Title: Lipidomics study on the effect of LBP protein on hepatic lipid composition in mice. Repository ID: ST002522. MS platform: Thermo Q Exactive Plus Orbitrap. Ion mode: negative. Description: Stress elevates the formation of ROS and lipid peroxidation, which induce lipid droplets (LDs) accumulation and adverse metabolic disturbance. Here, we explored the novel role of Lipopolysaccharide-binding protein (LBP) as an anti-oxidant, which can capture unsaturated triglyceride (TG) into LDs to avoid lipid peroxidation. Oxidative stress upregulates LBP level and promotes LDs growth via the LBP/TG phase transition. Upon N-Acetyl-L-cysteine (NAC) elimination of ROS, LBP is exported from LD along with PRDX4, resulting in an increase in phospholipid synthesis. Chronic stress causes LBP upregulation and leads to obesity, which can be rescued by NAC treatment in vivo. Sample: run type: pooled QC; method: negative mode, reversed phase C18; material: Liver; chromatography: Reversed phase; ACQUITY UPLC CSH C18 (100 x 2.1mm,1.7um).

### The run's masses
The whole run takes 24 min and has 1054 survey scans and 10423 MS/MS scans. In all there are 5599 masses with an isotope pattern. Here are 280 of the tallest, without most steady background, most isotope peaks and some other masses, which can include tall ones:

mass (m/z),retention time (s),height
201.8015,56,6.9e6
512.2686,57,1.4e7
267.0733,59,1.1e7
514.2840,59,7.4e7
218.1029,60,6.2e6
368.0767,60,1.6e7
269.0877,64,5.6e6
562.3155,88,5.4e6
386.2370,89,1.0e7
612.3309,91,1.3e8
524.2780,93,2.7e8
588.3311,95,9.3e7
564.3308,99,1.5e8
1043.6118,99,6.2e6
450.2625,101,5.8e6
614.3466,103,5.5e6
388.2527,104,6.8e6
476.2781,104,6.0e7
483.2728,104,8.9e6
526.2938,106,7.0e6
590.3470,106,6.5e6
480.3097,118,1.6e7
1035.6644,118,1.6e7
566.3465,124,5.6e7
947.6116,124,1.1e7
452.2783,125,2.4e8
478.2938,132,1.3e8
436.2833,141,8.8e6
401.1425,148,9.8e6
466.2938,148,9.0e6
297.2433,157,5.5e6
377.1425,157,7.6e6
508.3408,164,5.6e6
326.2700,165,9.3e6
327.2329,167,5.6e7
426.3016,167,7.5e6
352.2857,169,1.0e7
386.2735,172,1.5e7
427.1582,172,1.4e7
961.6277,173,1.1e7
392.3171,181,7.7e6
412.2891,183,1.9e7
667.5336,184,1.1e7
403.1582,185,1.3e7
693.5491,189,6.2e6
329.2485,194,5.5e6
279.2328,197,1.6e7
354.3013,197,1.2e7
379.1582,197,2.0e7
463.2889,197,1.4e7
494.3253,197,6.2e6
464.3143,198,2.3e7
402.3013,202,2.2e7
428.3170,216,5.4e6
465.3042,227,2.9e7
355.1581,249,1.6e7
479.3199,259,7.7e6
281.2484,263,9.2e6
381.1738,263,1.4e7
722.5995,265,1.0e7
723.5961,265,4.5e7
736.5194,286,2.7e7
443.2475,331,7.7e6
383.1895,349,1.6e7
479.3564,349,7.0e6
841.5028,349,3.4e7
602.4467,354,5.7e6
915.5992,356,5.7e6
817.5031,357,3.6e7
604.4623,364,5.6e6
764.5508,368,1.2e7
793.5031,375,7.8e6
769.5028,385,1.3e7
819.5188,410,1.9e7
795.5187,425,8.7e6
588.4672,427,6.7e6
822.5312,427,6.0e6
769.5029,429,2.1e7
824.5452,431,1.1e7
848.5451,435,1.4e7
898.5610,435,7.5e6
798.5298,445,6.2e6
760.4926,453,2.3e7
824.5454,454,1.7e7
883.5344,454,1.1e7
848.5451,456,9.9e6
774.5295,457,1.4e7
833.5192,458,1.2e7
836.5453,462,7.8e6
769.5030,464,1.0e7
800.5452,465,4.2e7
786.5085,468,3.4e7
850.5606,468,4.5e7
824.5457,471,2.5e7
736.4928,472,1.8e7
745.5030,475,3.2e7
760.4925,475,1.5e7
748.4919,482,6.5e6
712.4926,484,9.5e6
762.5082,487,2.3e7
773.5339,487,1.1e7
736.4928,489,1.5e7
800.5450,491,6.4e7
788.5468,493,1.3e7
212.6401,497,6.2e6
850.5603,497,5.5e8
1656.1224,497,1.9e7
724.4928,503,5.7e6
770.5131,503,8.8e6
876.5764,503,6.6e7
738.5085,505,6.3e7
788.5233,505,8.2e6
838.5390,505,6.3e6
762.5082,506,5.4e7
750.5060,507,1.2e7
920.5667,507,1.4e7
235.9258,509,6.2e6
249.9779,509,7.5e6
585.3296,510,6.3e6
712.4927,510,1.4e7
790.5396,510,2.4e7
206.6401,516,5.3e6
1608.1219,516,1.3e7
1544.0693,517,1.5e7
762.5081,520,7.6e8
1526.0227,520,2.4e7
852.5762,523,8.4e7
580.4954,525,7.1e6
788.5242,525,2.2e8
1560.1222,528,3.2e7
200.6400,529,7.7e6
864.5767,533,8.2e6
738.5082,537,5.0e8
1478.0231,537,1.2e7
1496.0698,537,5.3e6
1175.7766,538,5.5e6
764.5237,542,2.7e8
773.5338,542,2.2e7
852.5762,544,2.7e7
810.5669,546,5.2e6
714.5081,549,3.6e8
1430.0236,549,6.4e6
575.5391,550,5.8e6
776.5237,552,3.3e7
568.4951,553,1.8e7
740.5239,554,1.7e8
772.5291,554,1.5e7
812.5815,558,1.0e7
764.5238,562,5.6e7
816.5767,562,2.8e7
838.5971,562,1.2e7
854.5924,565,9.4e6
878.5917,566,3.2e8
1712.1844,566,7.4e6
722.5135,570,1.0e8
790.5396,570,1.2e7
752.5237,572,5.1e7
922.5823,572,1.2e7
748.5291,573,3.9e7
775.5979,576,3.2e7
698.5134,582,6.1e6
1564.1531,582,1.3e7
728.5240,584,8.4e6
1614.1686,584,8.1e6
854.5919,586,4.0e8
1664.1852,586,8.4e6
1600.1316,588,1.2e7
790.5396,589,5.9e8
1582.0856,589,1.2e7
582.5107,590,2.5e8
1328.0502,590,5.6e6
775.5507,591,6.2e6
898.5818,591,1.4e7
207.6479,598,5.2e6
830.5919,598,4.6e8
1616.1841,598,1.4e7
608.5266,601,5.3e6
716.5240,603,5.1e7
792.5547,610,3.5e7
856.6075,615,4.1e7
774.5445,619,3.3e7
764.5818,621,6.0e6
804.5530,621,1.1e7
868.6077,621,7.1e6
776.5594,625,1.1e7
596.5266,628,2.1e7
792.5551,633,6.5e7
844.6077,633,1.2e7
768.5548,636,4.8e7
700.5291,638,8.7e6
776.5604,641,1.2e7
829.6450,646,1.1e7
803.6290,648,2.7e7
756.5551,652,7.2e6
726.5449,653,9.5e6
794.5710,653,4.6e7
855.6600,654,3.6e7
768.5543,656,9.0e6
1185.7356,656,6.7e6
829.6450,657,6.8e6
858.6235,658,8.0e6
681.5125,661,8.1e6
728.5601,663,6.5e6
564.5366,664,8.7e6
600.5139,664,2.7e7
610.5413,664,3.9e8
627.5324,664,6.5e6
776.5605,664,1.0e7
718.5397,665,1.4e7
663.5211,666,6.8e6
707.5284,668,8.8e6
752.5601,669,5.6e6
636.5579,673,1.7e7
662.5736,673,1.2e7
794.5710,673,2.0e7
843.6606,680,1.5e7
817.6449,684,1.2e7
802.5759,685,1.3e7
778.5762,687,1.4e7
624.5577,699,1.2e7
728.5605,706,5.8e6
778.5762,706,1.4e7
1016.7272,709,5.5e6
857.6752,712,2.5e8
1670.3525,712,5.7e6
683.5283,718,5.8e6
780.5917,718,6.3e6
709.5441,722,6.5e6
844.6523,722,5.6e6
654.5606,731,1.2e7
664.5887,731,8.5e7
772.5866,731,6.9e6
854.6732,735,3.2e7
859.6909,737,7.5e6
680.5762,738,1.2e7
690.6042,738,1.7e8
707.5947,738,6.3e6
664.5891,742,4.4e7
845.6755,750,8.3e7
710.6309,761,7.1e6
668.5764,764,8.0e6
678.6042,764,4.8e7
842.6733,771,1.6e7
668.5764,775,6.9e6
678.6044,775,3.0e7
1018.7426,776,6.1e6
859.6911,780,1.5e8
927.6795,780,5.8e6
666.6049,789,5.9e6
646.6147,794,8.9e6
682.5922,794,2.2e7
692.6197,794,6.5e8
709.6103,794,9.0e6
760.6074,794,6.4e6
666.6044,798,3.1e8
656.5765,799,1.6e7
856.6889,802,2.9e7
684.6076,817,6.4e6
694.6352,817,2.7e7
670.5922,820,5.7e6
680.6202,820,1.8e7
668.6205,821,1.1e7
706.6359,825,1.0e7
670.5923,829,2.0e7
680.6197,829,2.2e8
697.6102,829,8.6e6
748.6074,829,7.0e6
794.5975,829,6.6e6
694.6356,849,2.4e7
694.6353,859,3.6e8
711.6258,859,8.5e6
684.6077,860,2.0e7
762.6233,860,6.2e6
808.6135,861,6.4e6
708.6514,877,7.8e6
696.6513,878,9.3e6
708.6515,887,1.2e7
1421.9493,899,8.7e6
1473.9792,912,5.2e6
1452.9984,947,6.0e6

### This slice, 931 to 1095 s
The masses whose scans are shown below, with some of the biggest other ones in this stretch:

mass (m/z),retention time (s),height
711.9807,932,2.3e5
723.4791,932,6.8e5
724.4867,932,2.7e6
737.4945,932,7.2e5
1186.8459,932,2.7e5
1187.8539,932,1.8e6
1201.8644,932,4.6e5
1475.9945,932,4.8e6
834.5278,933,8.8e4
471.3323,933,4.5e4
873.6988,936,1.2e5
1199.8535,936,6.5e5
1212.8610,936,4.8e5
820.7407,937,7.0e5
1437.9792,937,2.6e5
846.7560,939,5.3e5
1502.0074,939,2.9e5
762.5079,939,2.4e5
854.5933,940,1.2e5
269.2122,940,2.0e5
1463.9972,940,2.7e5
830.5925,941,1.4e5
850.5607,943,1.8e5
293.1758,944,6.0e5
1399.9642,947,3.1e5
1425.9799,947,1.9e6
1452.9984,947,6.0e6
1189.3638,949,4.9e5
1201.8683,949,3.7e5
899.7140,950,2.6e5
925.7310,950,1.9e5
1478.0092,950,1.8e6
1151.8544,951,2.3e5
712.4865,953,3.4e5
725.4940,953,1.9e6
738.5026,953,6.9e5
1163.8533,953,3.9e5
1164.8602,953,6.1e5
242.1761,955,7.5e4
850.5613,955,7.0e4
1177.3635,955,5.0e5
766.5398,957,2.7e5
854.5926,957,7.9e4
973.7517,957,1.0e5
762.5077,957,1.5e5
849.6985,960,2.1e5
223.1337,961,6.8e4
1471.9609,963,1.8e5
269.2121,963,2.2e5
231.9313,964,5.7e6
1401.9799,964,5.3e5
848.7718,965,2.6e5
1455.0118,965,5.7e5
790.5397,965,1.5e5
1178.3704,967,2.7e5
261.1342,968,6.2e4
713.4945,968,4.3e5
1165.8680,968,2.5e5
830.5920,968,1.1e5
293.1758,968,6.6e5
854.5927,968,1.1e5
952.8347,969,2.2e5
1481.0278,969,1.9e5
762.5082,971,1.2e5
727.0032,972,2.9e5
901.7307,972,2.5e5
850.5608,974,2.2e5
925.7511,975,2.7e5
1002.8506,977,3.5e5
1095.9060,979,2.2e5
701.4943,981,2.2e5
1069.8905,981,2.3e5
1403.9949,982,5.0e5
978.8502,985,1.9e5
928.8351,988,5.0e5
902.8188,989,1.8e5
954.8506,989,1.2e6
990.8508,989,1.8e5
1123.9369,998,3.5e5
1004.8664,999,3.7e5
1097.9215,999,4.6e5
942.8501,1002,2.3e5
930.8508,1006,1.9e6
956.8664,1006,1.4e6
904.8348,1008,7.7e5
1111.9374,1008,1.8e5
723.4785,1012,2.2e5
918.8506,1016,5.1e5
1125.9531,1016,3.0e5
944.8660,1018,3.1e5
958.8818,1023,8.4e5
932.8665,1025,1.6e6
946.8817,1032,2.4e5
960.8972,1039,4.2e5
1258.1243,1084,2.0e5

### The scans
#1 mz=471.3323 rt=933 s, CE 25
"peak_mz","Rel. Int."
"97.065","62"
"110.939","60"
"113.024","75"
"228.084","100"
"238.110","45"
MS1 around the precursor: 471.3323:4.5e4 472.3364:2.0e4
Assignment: Composition C26H47O7-; not identified further. A better scan would help confirm this. Much of the strong signal is not assigned to this ion.

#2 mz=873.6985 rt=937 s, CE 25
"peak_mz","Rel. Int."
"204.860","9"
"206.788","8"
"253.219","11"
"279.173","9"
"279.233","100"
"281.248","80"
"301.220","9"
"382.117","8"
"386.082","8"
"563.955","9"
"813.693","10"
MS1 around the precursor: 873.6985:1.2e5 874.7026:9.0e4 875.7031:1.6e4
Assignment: Tentative composition C57H93O6-.
Fragment ions:
- 279.233: C18H31O2-
- 281.248: C18H33O2-

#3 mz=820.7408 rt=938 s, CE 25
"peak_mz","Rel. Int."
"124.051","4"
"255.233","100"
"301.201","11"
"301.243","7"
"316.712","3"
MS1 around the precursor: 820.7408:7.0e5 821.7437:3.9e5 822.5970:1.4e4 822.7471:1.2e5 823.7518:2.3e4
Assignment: Composition C51H98NO6-; not identified further. (p = 0.93). Class: Fatty Acyls.
Fragment ions:
- 255.233: C16H31O2-
- 301.201: C16H29O5-

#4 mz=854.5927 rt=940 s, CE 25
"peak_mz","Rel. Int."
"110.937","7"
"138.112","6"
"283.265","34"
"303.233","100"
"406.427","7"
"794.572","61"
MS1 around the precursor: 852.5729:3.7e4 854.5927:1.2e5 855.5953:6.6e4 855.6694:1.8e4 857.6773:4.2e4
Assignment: Fragments are those of a phosphatidylcholine. Mass fits PC 18:0_20:4, C46H84NO8P, as [M+HCOO]-.
Fragment ions:
- 303.233: C20H31O2-
- 794.572: C45H81NO8P- loss of C2H4O2

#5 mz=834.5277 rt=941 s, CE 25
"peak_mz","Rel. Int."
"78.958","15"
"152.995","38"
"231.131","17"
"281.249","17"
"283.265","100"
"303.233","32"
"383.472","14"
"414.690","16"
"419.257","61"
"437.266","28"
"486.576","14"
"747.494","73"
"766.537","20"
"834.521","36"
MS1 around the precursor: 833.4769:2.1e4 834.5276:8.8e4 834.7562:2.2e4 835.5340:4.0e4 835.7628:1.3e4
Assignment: Composition C46H77NO10P-; not identified further. (p = 1.00). Class: Glycerophospholipids.
Fragment ions:
- 152.995: C3H6O5P-
- 281.249: C18H33O2-
- 283.265: C18H35O2-
- 303.233: C20H31O2-
- 419.257: C21H40O6P-
- 834.521: precursor

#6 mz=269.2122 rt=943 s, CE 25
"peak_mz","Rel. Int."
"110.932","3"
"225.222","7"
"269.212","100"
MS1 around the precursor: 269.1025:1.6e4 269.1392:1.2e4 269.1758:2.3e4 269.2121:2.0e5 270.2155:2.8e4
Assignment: Composition C16H29O3-; not identified further. (p = 0.99). Class: Fatty Acyls.
Fragment ions:
- 225.222: C15H29O- loss of CO2
- 269.212: precursor

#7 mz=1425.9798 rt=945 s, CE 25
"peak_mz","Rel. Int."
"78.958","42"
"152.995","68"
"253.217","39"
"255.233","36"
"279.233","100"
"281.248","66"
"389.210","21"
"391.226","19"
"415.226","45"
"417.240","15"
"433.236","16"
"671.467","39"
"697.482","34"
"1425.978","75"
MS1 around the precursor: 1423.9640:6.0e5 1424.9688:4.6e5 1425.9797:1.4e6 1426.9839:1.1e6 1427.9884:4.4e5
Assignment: Tentative composition C79H143O17P2-. (p = 0.69). Class: Glycerophospholipids.
Fragment ions:
- 152.995: C3H6O5P-
- 253.217: C16H29O2-
- 255.233: C16H31O2-
- 279.233: C18H31O2-
- 281.248: C18H33O2-
- 389.210: C19H34O6P-
- 391.226: C19H36O6P-
- 415.226: C21H36O6P-
- 417.240: C21H38O6P-
- 433.236: C21H38O7P-
- 1425.978: precursor

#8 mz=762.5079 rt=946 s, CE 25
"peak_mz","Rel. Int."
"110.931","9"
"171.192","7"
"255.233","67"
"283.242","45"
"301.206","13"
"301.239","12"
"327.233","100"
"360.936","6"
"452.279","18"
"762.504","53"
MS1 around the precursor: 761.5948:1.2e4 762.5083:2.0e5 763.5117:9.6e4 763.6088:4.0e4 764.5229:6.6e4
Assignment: Ion C43H73NO8P-, likely [M-H]- of C43H74NO8P; structure open. (p = 0.99). Class: Glycerophospholipids.
Fragment ions:
- 255.233: C16H31O2-
- 283.242: C21H31-
- 327.233: C22H31O2-
- 762.504: precursor

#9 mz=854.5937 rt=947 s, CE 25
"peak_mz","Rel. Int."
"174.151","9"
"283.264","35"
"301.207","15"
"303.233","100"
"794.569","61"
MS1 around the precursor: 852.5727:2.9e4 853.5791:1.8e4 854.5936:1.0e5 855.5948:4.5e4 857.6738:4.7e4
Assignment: phosphatidylcholine; PC 18:0_20:4; C46H84NO8P; [M+HCOO]-.
Fragment ions:
- 283.264: C18H35O2-
- 303.233: C20H31O2-
- 794.569: C45H81NO8P- loss of C2H4O2

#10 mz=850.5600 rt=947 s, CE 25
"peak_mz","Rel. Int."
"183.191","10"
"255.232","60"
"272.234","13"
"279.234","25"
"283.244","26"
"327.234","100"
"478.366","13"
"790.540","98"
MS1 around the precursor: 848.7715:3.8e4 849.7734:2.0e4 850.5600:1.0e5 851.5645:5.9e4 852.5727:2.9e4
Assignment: [M+HCOO]- of PC 16:0_22:6, C46H80NO8P (rule-based lipid annotation). Chain lengths come from the fragments; sn-positions and double-bond positions are open.
Fragment ions:
- 255.232: C16H31O2-
- 327.234: C22H31O2-
- 478.366: C25H53NO5P-
- 790.540: C45H77NO8P- loss of C2H4O2

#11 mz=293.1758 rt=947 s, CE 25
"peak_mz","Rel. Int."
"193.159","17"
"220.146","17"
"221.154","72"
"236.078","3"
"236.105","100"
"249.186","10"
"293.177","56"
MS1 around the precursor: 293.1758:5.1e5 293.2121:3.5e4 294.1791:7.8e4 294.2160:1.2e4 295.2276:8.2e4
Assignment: Composition C17H25O4-; not identified further. (p = 1.00).
Fragment ions:
- 193.159: C13H21O- loss of C4H4O3
- 220.146: C14H20O2-•
- 221.154: C14H21O2- loss of C3H4O2
- 236.105: C13H16O4-•
- 249.186: C16H25O2- loss of CO2
- 293.177: precursor

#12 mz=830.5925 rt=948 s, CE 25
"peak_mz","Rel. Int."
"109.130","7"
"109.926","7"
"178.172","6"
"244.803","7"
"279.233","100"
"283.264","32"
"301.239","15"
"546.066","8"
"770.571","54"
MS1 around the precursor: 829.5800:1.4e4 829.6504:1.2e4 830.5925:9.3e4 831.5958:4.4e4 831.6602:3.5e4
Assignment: The fragments point to phosphatidylcholine: PC 18:0_18:2, C44H84NO8P, [M+HCOO]-. Chain lengths come from the fragments; sn-positions and double-bond positions are open.
Fragment ions:
- 279.233: C18H31O2-
- 283.264: C18H35O2-
- 301.239: C17H33O4-
- 770.571: C43H81NO8P- loss of C2H4O2

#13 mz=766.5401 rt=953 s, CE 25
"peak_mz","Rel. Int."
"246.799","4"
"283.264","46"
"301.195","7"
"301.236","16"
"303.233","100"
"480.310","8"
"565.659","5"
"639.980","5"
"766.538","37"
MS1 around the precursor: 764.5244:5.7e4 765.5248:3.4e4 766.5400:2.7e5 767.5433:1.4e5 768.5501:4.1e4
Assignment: Ion C43H77NO8P-, likely [M-H]- of C43H78NO8P; structure open. (p = 1.00). Class: Glycerophospholipids.
Fragment ions:
- 283.264: C18H35O2-
- 301.195: C23H25-
- 303.233: C20H31O2-
- 480.310: C23H47NO7P-
- 766.538: precursor

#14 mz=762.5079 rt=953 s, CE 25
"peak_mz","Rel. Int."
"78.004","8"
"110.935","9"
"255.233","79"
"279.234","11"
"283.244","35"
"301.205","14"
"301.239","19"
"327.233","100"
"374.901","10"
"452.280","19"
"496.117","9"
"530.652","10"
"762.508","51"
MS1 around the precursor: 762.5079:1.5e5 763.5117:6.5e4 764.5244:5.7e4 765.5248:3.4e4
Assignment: Ion C43H73NO8P-, likely [M-H]- of C43H74NO8P; structure open. (p = 0.97). Class: Glycerophospholipids.
Fragment ions:
- 255.233: C16H31O2-
- 283.244: C21H31-
- 301.205: C19H27NO2-•
- 301.239: C17H33O4-
- 327.233: C22H31O2-
- 452.280: C28H38NO4-
- 762.508: precursor

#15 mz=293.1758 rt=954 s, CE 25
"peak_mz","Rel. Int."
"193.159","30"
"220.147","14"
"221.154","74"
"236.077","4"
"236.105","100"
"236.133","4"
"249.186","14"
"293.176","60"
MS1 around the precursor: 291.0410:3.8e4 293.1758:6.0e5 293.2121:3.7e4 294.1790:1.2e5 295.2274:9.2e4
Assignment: Composition C17H25O4-; not identified further. (p = 1.00).
Fragment ions:
- 193.159: C13H21O- loss of C4H4O3
- 220.147: C14H20O2-•
- 221.154: C14H21O2- loss of C3H4O2
- 236.105: C13H16O4-•
- 249.186: C16H25O2- loss of CO2
- 293.176: precursor

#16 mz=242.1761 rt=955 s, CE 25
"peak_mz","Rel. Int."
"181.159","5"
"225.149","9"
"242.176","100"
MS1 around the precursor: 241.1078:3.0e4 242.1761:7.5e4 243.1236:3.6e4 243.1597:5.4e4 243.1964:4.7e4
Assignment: Ion C13H24NO3-, likely [M-H]- of C13H25NO3; structure open. (p = 0.99). Class: Fatty Acyls.
Structure candidates for C13H25NO3 [M-H]-, most likely first:
- 13-amino-13-oxotridecanoic acid, NC(=O)CCCCCCCCCCCC(=O)O (in silico) (0.17)
- other (0.83)
Fragment ions:
- 181.159: C12H21O- loss of CH3NO2
- 225.149: C13H21O3- loss of NH3
- 242.176: precursor

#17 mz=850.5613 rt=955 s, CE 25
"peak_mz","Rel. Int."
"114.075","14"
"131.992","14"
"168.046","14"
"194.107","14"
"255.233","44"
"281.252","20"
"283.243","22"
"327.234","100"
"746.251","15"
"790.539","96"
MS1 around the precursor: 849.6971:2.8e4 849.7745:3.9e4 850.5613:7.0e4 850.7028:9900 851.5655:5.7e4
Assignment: PC 16:0_22:6, C46H80NO8P, [M+HCOO]-; phosphatidylcholine by its class-specific fragments.
Fragment ions:
- 168.046: C11H6NO-
- 255.233: C16H31O2-
- 283.243: C21H31-
- 790.539: C45H77NO8P- loss of C2H4O2

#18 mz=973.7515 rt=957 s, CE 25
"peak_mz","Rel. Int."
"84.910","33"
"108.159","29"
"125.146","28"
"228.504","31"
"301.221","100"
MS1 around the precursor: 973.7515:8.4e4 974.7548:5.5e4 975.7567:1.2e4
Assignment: Tentative composition C62H101O8-. Much of the strong signal is not assigned to this ion.

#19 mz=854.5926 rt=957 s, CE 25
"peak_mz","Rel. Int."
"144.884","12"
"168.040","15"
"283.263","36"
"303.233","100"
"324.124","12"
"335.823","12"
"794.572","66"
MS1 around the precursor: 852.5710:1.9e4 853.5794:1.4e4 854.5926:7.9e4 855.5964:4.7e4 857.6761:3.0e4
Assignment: The fragments point to phosphatidylcholine: PC 18:0_20:4, C46H84NO8P, [M+HCOO]-.
Fragment ions:
- 283.263: C18H35O2-
- 303.233: C20H31O2-
- 324.124: C19H18NO4-
- 794.572: C45H81NO8P- loss of C2H4O2

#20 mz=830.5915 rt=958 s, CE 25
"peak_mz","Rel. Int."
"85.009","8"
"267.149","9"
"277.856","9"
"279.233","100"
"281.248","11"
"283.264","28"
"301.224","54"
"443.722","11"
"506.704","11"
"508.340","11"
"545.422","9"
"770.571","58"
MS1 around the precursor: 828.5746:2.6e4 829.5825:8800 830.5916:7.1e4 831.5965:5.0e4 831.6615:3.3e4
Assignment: PC 36:2, C44H84NO8P, [M+HCOO]-; phosphatidylcholine by its class-specific fragments.
Fragment ions:
- 279.233: C18H31O2-
- 281.248: C18H33O2-
- 283.264: C18H35O2-
- 508.340: C25H51NO7P-
- 545.422: C34H57O5-
- 770.571: C43H81NO8P- loss of C2H4O2

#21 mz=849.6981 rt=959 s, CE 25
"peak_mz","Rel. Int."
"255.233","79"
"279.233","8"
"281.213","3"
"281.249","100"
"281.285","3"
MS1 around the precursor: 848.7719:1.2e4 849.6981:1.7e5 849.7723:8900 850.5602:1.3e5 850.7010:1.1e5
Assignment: Tentative composition C55H93O6-.
Fragment ions:
- 255.233: C16H31O2-
- 279.233: C18H31O2-
- 281.249: C18H33O2-

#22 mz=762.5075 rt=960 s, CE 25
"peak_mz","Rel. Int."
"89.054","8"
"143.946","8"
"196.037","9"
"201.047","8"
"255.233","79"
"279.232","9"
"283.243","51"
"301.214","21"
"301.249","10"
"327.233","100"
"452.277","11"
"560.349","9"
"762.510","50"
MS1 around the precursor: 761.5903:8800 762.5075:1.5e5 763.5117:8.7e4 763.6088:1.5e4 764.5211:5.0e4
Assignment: Lipid: PE 16:0_22:6 (C43H74NO8P, [M-H]-).
Fragment ions:
- 196.037: C5H11NO5P-
- 255.233: C16H31O2-
- 279.232: C18H31O2-
- 283.243: C21H31-
- 327.233: C22H31O2-
- 452.277: C21H43NO7P-
- 560.349: C32H51NO5P-
- 762.510: precursor

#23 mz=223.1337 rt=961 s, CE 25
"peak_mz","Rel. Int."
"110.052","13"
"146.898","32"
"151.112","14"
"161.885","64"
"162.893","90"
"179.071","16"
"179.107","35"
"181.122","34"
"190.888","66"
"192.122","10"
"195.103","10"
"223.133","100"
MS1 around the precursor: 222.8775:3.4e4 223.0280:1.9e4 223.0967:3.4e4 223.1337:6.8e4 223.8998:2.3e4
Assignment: Neutral losses: C2H2O to 181.122. No confident formula. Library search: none. The spectrum may be mixed.

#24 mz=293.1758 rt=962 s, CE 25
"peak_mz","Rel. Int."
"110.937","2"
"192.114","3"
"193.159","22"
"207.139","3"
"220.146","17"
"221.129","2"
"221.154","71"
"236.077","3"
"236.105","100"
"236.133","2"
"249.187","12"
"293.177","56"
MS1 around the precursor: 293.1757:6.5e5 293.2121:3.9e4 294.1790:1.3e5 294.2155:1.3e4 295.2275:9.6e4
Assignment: Formula only (level 4): ion C17H25O4-; adduct uncertain.
Fragment ions:
- 193.159: C13H21O- loss of C4H4O3
- 220.146: C14H20O2-•
- 221.154: C14H21O2- loss of C3H4O2
- 236.105: C13H16O4-•
- 249.187: C16H25O2- loss of CO2
- 293.177: precursor

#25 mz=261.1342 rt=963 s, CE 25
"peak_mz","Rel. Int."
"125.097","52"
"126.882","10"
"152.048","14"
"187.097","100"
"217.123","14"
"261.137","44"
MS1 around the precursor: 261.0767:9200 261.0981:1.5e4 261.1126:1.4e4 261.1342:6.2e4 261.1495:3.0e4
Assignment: Composition C12H21O6-; not identified further. (p = 0.93).
Fragment ions:
- 125.097: C8H13O- loss of C4H8O5
- 187.097: C9H15O4- loss of C3H6O2
- 261.137: precursor

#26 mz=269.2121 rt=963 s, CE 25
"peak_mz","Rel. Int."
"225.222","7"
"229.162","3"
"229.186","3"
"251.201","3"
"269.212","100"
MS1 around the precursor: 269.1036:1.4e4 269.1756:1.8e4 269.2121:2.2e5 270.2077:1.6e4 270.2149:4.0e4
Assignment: Composition C16H29O3-; not identified further. (p = 0.97).
Fragment ions:
- 225.222: C15H29O- loss of CO2
- 251.201: C16H27O2- loss of H2O
- 269.212: precursor

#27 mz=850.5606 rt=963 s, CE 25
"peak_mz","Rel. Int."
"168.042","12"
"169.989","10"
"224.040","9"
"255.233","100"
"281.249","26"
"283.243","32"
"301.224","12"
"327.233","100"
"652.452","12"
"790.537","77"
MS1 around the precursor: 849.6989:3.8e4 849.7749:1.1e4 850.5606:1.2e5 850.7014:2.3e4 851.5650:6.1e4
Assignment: Level 3: PC 16:0_22:6 | C46H80NO8P | [M+HCOO]-.
Fragment ions:
- 255.233: C16H31O2-
- 281.249: C18H33O2-
- 283.243: C21H31-
- 327.233: C22H31O2-
- 790.537: C45H77NO8P- loss of C2H4O2

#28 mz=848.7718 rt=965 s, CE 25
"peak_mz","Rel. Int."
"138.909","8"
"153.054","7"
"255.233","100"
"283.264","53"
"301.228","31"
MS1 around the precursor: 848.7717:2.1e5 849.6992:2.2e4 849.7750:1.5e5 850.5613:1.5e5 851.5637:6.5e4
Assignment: Composition C53H102NO6-; not identified further. (p = 0.91). Class: Fatty Acyls.
Fragment ions:
- 255.233: C16H31O2-
- 283.264: C18H35O2-

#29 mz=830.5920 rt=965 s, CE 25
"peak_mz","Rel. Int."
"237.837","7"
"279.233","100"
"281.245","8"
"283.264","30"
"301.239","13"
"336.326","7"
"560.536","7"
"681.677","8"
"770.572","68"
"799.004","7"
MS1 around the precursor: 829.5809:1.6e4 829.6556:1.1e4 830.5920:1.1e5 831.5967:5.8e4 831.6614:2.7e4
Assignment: [M+HCOO]- of PC 18:0_18:2, C44H84NO8P (rule-based lipid annotation).
Fragment ions:
- 279.233: C18H31O2-
- 283.264: C18H35O2-
- 301.239: C17H33O4-
- 770.572: C43H81NO8P- loss of C2H4O2

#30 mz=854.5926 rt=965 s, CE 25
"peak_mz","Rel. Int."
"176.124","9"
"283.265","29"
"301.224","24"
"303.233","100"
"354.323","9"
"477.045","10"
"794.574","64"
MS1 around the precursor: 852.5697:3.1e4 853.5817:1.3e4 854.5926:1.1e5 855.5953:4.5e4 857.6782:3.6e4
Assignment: [M+HCOO]- of PC 18:0_20:4, C46H84NO8P (rule-based lipid annotation).
Fragment ions:
- 283.265: C18H35O2-
- 303.233: C20H31O2-

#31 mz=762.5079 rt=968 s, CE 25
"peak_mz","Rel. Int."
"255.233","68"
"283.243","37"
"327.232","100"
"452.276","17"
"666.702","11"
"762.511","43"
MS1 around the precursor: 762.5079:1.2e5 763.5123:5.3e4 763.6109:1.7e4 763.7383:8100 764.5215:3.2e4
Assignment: Ion C43H73NO8P-, likely [M-H]- of C43H74NO8P; structure open. (p = 1.00). Class: Glycerophospholipids.
Fragment ions:
- 255.233: C16H31O2-
- 283.243: C21H31-
- 327.232: C22H31O2-
- 762.511: precursor

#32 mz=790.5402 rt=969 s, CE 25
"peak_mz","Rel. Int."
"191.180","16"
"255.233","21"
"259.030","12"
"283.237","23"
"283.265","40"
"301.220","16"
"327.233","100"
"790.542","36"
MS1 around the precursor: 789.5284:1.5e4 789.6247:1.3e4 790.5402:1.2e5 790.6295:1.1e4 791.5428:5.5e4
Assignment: Ion C45H77NO8P-, likely [M-H]- of C45H78NO8P; structure open. (p = 0.97). Class: Glycerophospholipids.
Fragment ions:
- 191.180: C14H23-
- 255.233: C16H31O2-
- 327.233: C22H31O2-
- 790.542: precursor

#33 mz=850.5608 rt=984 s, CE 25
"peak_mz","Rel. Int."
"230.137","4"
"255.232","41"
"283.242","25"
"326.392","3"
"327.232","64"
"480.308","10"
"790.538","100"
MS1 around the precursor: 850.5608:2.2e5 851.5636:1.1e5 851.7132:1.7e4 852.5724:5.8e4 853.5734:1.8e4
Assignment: PC 16:0_22:6, C46H80NO8P, [M+HCOO]-; phosphatidylcholine by its class-specific fragments.
Fragment ions:
- 255.232: C16H31O2-
- 327.232: C22H31O2-
- 480.308: C23H47NO7P-
- 790.538: C45H77NO8P- loss of C2H4O2

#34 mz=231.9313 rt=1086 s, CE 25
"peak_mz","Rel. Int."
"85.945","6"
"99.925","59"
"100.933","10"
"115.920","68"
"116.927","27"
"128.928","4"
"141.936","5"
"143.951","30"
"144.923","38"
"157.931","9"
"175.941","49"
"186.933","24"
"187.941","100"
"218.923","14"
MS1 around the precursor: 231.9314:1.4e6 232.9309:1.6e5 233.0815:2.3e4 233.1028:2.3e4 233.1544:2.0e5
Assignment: Reads as inorganic or metal-containing ion. (p = 0.80)

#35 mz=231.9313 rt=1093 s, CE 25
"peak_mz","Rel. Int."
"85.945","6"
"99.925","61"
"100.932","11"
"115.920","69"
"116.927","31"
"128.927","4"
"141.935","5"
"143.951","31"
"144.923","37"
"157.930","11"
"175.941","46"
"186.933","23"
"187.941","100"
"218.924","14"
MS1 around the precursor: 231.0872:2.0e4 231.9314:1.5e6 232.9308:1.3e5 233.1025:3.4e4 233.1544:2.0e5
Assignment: Reads as inorganic or metal-containing ion. (p = 0.80)

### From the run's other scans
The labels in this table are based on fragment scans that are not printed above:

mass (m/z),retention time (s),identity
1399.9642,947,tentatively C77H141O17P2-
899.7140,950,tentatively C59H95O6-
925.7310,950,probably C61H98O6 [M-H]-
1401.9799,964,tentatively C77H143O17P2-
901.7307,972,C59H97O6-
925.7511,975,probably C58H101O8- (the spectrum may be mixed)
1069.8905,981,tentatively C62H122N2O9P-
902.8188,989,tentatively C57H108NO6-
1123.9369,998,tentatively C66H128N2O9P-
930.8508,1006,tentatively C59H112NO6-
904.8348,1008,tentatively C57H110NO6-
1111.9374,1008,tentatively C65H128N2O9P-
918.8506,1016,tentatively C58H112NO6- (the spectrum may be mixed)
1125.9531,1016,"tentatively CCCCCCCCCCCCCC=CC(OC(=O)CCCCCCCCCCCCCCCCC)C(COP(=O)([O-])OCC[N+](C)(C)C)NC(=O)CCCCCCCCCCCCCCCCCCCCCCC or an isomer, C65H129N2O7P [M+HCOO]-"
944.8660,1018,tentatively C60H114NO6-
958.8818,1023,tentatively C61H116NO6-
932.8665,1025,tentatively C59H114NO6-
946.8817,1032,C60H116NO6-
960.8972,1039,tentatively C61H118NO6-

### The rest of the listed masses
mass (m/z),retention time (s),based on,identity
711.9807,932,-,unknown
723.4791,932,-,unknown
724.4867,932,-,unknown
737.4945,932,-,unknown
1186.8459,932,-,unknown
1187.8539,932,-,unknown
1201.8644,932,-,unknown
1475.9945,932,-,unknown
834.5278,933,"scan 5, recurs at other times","C46H77NO10P- (perhaps background, or a peak's tail)"
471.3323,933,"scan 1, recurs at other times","probably C26H47O7- (the spectrum may be mixed) (perhaps background, or a peak's tail)"
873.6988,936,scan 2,tentatively C57H93O6-
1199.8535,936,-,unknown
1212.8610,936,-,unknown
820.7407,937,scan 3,C51H98NO6-
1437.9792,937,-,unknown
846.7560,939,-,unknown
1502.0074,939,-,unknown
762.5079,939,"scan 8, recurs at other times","probably C43H74NO8P [M-H]- (perhaps background, or a peak's tail)"
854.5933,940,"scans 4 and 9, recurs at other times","PC 18:0_20:4, C46H84NO8P [M+HCOO]- (perhaps background, or a peak's tail)"
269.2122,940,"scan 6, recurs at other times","C16H29O3- (perhaps background, or a peak's tail)"
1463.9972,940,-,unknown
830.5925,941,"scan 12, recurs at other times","PC 18:0_18:2, C44H84NO8P [M+HCOO]- (perhaps background, or a peak's tail)"
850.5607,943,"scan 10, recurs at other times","PC 16:0_22:6, C46H80NO8P [M+HCOO]- (perhaps background, or a peak's tail)"
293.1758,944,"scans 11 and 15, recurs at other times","C17H25O4- (perhaps background, or a peak's tail)"
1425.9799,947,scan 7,tentatively C79H143O17P2-
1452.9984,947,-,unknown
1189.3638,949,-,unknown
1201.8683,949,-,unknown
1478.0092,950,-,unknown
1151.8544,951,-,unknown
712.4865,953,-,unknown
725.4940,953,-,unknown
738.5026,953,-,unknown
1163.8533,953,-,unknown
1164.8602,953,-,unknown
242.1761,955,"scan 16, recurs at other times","probably C13H25NO3 [M-H]- (perhaps background, or a peak's tail)"
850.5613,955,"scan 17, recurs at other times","PC 16:0_22:6, C46H80NO8P [M+HCOO]- (perhaps background, or a peak's tail)"
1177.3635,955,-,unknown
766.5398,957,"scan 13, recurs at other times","probably C43H78NO8P [M-H]- (perhaps background, or a peak's tail)"
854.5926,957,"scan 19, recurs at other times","PC 18:0_20:4, C46H84NO8P [M+HCOO]- (perhaps background, or a peak's tail)"
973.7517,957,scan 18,tentatively C62H101O8- (the spectrum may be mixed)
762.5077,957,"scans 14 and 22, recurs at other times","PE 16:0_22:6, C43H74NO8P [M-H]- (perhaps background, or a peak's tail)"
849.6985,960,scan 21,tentatively C55H93O6-
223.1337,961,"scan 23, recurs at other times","unknown (perhaps background, or a peak's tail)"
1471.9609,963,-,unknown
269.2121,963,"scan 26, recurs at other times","C16H29O3- (perhaps background, or a peak's tail)"
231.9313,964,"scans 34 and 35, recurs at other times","probably an inorganic or metal-containing ion (perhaps background, or a peak's tail)"
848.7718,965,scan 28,C53H102NO6-
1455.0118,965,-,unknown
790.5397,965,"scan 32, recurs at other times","probably C45H78NO8P [M-H]- (perhaps background, or a peak's tail)"
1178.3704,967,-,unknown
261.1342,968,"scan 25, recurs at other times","C12H21O6- (perhaps background, or a peak's tail)"
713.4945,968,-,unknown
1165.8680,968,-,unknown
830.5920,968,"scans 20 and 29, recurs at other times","PC 36:2, C44H84NO8P [M+HCOO]- (perhaps background, or a peak's tail)"
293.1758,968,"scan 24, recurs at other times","C17H25O4- (perhaps background, or a peak's tail)"
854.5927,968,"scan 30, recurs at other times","PC 18:0_20:4, C46H84NO8P [M+HCOO]- (perhaps background, or a peak's tail)"
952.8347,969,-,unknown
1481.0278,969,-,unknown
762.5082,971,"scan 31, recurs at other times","probably C43H74NO8P [M-H]- (perhaps background, or a peak's tail)"
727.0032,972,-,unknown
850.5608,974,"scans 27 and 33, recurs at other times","PC 16:0_22:6, C46H80NO8P [M+HCOO]- (perhaps background, or a peak's tail)"
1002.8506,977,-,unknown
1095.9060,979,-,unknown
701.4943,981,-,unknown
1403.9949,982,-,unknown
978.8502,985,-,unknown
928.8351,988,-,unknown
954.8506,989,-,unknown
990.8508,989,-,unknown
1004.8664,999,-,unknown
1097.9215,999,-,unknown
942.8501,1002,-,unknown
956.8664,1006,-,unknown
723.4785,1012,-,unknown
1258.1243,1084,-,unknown